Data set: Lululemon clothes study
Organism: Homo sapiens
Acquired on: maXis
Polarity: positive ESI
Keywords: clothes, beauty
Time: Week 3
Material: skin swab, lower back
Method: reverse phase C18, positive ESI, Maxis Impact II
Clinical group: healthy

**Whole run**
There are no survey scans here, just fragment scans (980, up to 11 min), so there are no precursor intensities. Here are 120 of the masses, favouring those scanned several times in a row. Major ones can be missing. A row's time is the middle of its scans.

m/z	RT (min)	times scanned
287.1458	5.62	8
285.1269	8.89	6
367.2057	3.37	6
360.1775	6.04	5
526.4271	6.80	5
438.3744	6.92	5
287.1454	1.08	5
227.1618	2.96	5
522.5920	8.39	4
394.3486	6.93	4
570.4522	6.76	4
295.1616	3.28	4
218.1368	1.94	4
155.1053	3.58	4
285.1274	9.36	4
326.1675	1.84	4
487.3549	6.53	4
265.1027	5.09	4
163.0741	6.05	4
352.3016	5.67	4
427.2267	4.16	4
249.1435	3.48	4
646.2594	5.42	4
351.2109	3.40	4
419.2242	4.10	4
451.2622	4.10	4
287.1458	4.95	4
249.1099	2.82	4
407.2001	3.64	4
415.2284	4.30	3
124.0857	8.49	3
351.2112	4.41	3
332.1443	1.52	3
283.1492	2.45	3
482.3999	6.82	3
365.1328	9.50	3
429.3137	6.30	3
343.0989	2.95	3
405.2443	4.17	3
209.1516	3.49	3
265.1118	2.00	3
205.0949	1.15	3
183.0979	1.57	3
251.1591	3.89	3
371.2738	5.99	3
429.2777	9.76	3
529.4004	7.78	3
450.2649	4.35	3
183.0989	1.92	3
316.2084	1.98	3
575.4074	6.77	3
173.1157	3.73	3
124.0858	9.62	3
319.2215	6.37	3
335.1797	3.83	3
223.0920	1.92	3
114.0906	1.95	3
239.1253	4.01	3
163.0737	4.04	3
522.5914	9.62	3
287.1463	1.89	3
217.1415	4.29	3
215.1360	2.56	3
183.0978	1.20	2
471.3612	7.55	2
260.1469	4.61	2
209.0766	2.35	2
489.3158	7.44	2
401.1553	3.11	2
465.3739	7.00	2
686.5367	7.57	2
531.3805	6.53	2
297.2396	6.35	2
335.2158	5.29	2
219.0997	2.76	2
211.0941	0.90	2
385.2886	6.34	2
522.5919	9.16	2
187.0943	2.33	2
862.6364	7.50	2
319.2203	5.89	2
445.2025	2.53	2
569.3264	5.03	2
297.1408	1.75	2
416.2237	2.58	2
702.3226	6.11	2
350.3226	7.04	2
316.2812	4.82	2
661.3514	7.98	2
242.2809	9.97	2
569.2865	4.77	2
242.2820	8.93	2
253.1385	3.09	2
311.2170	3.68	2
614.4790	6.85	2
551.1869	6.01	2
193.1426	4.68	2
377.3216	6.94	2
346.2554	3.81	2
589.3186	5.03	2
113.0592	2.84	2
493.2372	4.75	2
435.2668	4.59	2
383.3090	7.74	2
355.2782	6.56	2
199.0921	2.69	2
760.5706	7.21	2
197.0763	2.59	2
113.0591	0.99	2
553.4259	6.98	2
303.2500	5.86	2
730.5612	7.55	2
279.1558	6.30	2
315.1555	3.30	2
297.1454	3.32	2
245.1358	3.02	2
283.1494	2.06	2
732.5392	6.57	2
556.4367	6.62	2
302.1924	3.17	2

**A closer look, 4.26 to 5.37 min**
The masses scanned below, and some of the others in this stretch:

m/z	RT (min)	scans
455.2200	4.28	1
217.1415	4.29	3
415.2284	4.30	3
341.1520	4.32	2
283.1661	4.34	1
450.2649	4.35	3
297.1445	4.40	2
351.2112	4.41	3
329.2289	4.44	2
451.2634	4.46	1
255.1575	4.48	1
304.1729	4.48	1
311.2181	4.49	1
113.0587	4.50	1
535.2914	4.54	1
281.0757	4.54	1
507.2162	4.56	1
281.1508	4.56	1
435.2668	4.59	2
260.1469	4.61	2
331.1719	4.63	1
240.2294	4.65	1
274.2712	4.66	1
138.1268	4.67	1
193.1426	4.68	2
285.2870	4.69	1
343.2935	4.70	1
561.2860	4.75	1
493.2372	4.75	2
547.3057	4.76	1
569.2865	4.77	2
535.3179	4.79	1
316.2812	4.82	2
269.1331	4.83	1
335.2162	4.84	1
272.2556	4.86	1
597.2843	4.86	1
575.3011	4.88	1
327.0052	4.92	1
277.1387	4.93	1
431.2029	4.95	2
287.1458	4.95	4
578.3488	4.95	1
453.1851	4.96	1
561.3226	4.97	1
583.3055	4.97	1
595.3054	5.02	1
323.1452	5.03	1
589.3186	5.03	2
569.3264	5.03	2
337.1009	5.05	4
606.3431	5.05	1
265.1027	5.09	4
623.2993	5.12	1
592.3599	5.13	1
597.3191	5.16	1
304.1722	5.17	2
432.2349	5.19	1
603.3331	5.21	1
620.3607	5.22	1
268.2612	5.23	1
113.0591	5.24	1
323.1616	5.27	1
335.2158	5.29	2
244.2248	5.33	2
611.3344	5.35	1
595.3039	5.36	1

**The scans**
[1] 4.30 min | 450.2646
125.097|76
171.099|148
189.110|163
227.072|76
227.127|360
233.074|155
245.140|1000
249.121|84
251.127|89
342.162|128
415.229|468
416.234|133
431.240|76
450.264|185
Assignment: Ion formula probably C21H40NO9+.
Annotated peaks: m/z 415.229 C21H35O8+ loss of H2O + NH3; m/z 245.140 C12H21O5+; m/z 227.127 C12H19O4+; m/z 227.072 C14H11O3+; m/z 189.110 C9H17O4+; m/z 125.097 C8H13O+

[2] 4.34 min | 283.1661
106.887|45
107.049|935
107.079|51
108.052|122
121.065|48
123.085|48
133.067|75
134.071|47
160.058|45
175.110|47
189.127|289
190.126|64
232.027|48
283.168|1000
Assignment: Composition C19H23O2+; not identified further. This scan alone may not settle the call.
Annotated peaks: m/z 283.168 precursor; m/z 189.127 C13H17O+ loss of C6H6O; m/z 133.067 C9H9O+; m/z 121.065 C8H9O+; m/z 107.049 C7H7O+

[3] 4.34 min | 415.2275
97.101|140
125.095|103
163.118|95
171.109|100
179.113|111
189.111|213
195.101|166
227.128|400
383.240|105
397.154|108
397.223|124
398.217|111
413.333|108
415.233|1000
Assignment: Composition C21H35O8+; not identified further. Possibly formed in the source.

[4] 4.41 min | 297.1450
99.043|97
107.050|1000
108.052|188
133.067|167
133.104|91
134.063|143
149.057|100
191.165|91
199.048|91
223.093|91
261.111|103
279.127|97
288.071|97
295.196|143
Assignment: C19H21O3+; most likely C19H20O3 as [M+H]+. No structure assigned. This scan alone may not settle the call.
Annotated peaks: m/z 107.050 C7H7O+; m/z 99.043 C5H7O2+
Chance of each structure for C19H20O3 [M+H]+: Platyphyllenone, O=C(C=CCCc1ccc(O)cc1)CCc1ccc(O)cc1 0.12; not listed 0.88

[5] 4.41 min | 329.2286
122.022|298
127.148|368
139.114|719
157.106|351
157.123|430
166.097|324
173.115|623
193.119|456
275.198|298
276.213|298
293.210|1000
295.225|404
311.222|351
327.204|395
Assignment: Ion formula probably C18H33O5+. This scan alone may not settle the call. Some main peaks are unassigned, so the spectrum may be mixed.

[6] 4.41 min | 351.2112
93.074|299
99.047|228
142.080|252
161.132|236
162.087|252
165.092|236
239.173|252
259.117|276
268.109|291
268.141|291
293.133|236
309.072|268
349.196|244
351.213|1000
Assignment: Ion formula probably C18H32NaO5+. Another ion of the same compound would help confirm this.

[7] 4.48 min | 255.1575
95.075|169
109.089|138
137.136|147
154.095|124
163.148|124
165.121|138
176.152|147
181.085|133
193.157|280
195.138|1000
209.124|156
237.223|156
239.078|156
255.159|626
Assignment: Ion formula probably C14H23O4+. This scan alone may not settle the call.

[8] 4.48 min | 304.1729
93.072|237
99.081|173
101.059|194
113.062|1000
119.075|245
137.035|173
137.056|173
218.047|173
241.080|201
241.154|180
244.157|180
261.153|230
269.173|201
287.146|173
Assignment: Ion formula probably C14H26NO6+. This scan alone may not settle the call. Some main peaks are unassigned, so the spectrum may be mixed.

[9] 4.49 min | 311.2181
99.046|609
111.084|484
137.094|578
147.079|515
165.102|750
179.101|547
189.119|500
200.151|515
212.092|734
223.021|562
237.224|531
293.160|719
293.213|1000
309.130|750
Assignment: Ion formula probably C18H31O4+. This scan alone may not settle the call. Some main peaks are unassigned, so the spectrum may be mixed.

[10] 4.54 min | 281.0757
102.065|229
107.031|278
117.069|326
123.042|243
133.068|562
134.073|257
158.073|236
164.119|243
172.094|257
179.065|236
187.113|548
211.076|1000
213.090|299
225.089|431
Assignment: Small ions: 102.065 C3H8N3O+. No formula scored well. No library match.

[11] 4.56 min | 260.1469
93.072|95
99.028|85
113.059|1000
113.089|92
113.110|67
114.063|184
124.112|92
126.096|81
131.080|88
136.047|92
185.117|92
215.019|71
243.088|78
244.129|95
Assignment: Ion formula probably C12H22NO5+. This scan alone may not settle the call.
Annotated peaks: m/z 185.117 C10H17O3+ loss of C2H5NO2; m/z 124.112 C8H14N+; m/z 113.059 C6H9O2+; m/z 93.072 C7H9+

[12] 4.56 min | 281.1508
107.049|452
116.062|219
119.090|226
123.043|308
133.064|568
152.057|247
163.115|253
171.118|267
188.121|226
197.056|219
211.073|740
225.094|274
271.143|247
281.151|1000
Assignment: Ion formula probably C19H21O2+. This scan alone may not settle the call.

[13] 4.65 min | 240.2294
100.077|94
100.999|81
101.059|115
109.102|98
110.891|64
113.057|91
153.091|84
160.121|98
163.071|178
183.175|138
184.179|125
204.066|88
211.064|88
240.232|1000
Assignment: Ion formula probably C15H30NO+. This scan alone may not settle the call.

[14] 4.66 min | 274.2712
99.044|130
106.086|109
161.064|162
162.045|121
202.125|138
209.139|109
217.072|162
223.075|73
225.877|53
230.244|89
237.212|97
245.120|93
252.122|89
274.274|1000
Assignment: Ion formula probably C16H36NO2+. This scan alone may not settle the call.

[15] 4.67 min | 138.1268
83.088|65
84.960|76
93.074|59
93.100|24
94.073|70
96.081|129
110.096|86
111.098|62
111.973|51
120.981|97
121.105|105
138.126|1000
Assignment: Losses from the precursor: C2H4 to 110.096. Small ions: 96.081 C6H10N+. No formula scored well. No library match.

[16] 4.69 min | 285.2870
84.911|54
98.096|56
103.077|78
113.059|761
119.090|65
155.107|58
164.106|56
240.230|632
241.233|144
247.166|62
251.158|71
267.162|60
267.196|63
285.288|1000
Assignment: Ion formula probably C17H37N2O+. This scan alone may not settle the call.

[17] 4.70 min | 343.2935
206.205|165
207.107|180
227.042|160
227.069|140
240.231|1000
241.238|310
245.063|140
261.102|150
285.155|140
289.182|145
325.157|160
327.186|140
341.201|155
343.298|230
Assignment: Ion formula probably C19H39N2O3+. Some main peaks are unassigned, so the spectrum may be mixed.

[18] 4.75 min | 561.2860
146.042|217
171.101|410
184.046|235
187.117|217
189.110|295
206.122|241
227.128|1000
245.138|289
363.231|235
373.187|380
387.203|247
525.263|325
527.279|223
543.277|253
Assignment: Losses from the precursor: H2O to 543.277, 2 H2O to 525.263. No formula scored well. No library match.

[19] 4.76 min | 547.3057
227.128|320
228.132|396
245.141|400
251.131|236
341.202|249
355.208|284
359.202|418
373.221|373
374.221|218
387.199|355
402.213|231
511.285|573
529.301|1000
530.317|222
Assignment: Losses from the precursor: 2 H2O to 511.285. No formula scored well. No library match.

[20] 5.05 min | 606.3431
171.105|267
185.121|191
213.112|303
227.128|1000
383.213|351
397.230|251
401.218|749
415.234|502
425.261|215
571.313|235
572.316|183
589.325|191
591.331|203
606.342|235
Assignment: Composition C29H52NO12+; not identified further. Likely class: Glycerolipids. This scan alone may not settle the call.
Annotated peaks: m/z 606.342 precursor; m/z 589.325 C29H49O12+ loss of NH3; m/z 571.313 C29H47O11+ loss of H2O + NH3; m/z 415.234 C21H35O8+; m/z 401.218 C20H33O8+; m/z 227.128 C12H19O4+; m/z 213.112 C11H17O4+

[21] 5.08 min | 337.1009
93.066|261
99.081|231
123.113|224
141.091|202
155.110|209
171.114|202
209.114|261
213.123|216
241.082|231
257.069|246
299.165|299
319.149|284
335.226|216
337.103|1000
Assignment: Ion formula probably C18H18NaO5+. Another ion of the same compound would help confirm this. Some main peaks are unassigned, so the spectrum may be mixed.

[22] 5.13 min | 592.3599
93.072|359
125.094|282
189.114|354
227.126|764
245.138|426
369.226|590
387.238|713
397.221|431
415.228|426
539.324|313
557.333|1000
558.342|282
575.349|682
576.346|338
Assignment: Small ions: 93.072 C7H9+. No formula scored well. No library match.

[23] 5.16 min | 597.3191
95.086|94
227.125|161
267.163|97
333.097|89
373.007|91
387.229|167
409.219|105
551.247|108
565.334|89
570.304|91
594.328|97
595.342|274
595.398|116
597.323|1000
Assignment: Ion formula probably C29H50NaO11+. Another ion of the same compound would help confirm this.
Annotated peaks: m/z 597.323 precursor; m/z 95.086 C7H11+

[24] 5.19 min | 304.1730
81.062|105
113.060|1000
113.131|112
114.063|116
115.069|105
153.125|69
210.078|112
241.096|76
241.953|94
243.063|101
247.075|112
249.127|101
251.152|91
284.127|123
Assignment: Ion formula probably C14H26NO6+. This scan alone may not settle the call.
Annotated peaks: m/z 113.131 C8H17+; m/z 113.060 C6H9O2+
Chance of each structure for C14H22O6 [M+NH4]+: C=C(C)C(=O)OCCOCCOCCOC(=O)C(=C)C 0.31; CC=CC(=O)OCCOCCOCCOC(=O)C=CC 0.03; not listed 0.66

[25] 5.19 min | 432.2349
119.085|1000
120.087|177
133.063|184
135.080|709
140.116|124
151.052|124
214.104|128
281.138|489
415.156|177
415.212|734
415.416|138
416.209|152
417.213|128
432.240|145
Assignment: Composition C24H34NO6+; not identified further. This scan alone may not settle the call.
Annotated peaks: m/z 432.240 precursor; m/z 416.209 C23H30NO6+ loss of CH4; m/z 415.212 C24H31O6+ loss of NH3; m/z 281.138 C15H21O5+; m/z 135.080 C9H11O+; m/z 133.063 C9H9O+; m/z 119.085 C9H11+

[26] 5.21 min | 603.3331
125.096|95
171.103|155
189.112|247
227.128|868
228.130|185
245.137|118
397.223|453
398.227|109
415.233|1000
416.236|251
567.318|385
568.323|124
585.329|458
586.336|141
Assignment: Ion formula probably C30H51O12+.
Annotated peaks: m/z 585.329 C30H49O11+ loss of H2O; m/z 567.318 C30H47O10+ loss of 2 H2O; m/z 415.233 C21H35O8+; m/z 397.223 C21H33O7+; m/z 245.137 C12H21O5+; m/z 227.128 C12H19O4+; m/z 189.112 C9H17O4+; m/z 171.103 C9H15O3+; m/z 125.096 C8H13O+

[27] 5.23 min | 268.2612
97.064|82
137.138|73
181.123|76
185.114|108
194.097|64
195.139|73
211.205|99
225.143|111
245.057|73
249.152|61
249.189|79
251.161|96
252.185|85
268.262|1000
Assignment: Ion formula probably C17H34NO+. This scan alone may not settle the call.

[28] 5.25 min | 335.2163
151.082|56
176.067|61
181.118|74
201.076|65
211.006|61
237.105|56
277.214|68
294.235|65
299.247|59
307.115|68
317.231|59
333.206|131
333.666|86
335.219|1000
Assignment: Ion formula probably C18H32NaO4+. Another ion of the same compound would help confirm this.

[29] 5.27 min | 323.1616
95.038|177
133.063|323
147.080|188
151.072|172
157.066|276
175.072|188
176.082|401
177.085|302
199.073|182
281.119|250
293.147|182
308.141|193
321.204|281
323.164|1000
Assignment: Ion formula probably C16H23N2O5+. This spectrum alone may not be enough to confirm it.
Annotated peaks: m/z 323.164 precursor; m/z 293.147 C15H21N2O4+ loss of CH2O; m/z 175.072 C6H11N2O4+; m/z 157.066 C11H9O+; m/z 151.072 C4H11N2O4+; m/z 147.080 C10H11O+; m/z 133.063 C9H9O+
Chance of each structure for C16H22N2O5 [M+H]+: OCC1OC(O)C(NCCc2c[nH]c3ccccc23)C(O)C1O (in silico) 0.08; NCCc1cn(C2OC(CO)C(O)C(O)C2O)c2ccccc12 0.04; not listed 0.88

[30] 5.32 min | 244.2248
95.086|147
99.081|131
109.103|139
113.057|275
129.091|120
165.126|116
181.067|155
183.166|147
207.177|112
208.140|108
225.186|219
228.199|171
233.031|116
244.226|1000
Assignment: Composition C14H30NO2+; not identified further. This scan alone may not settle the call.

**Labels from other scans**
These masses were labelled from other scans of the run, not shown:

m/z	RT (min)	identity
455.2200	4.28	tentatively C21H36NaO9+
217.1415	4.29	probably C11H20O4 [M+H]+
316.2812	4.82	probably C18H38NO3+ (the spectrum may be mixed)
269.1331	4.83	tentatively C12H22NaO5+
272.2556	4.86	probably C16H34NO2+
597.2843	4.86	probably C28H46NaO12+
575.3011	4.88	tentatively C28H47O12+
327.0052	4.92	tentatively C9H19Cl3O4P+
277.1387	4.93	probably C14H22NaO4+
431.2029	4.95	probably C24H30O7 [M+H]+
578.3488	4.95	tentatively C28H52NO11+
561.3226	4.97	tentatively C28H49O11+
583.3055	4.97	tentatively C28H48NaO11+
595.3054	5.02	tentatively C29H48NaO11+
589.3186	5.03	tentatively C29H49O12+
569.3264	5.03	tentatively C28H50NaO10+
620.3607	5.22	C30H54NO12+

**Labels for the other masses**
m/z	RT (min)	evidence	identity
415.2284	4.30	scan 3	probably C21H35O8+
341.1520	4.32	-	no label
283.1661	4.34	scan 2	probably C19H23O2+
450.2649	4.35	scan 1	tentatively C21H40NO9+
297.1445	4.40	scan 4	probably C19H20O3 [M+H]+
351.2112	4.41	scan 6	tentatively C18H32NaO5+
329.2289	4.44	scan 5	tentatively C18H33O5+ (the spectrum may be mixed)
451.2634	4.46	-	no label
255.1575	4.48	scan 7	tentatively C14H23O4+
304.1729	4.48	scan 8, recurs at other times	tentatively C14H26NO6+ (the spectrum may be mixed) (perhaps background, or a peak's tail)
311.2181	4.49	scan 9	tentatively C18H31O4+ (the spectrum may be mixed)
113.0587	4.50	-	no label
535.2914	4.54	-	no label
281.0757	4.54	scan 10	no label
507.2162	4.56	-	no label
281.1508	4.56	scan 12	tentatively C19H21O2+
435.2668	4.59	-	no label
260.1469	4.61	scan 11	tentatively C12H22NO5+
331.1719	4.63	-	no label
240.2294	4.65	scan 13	tentatively C15H30NO+
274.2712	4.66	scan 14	tentatively C16H36NO2+
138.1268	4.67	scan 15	no label
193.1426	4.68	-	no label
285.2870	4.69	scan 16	tentatively C17H37N2O+
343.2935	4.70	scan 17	tentatively C19H39N2O3+ (the spectrum may be mixed)
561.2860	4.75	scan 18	no label
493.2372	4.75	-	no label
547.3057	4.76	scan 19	no label
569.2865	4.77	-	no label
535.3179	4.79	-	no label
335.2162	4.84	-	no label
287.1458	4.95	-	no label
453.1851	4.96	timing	probably [M+Na]+ of the molecule that gives 431.2029 (C24H30O7)
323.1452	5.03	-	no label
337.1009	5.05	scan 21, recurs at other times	tentatively C18H18NaO5+ (the spectrum may be mixed) (perhaps background, or a peak's tail)
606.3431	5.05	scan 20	probably C29H52NO12+
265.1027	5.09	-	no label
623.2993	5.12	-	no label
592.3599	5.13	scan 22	no label
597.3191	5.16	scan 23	tentatively C29H50NaO11+
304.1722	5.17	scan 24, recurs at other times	tentatively C14H26NO6+ (perhaps background, or a peak's tail)
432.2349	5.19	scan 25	probably C24H34NO6+
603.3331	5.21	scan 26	tentatively C30H51O12+
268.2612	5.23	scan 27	tentatively C17H34NO+
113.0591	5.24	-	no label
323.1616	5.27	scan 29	tentatively C16H23N2O5+
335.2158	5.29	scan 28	tentatively C18H32NaO4+
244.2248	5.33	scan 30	probably C14H30NO2+
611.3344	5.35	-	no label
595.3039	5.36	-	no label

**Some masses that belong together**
- At 4.95 min, 2 masses probably come from one molecule, C24H30O7: 431.2029 [M+H]+ and 453.1851 [M+Na]+.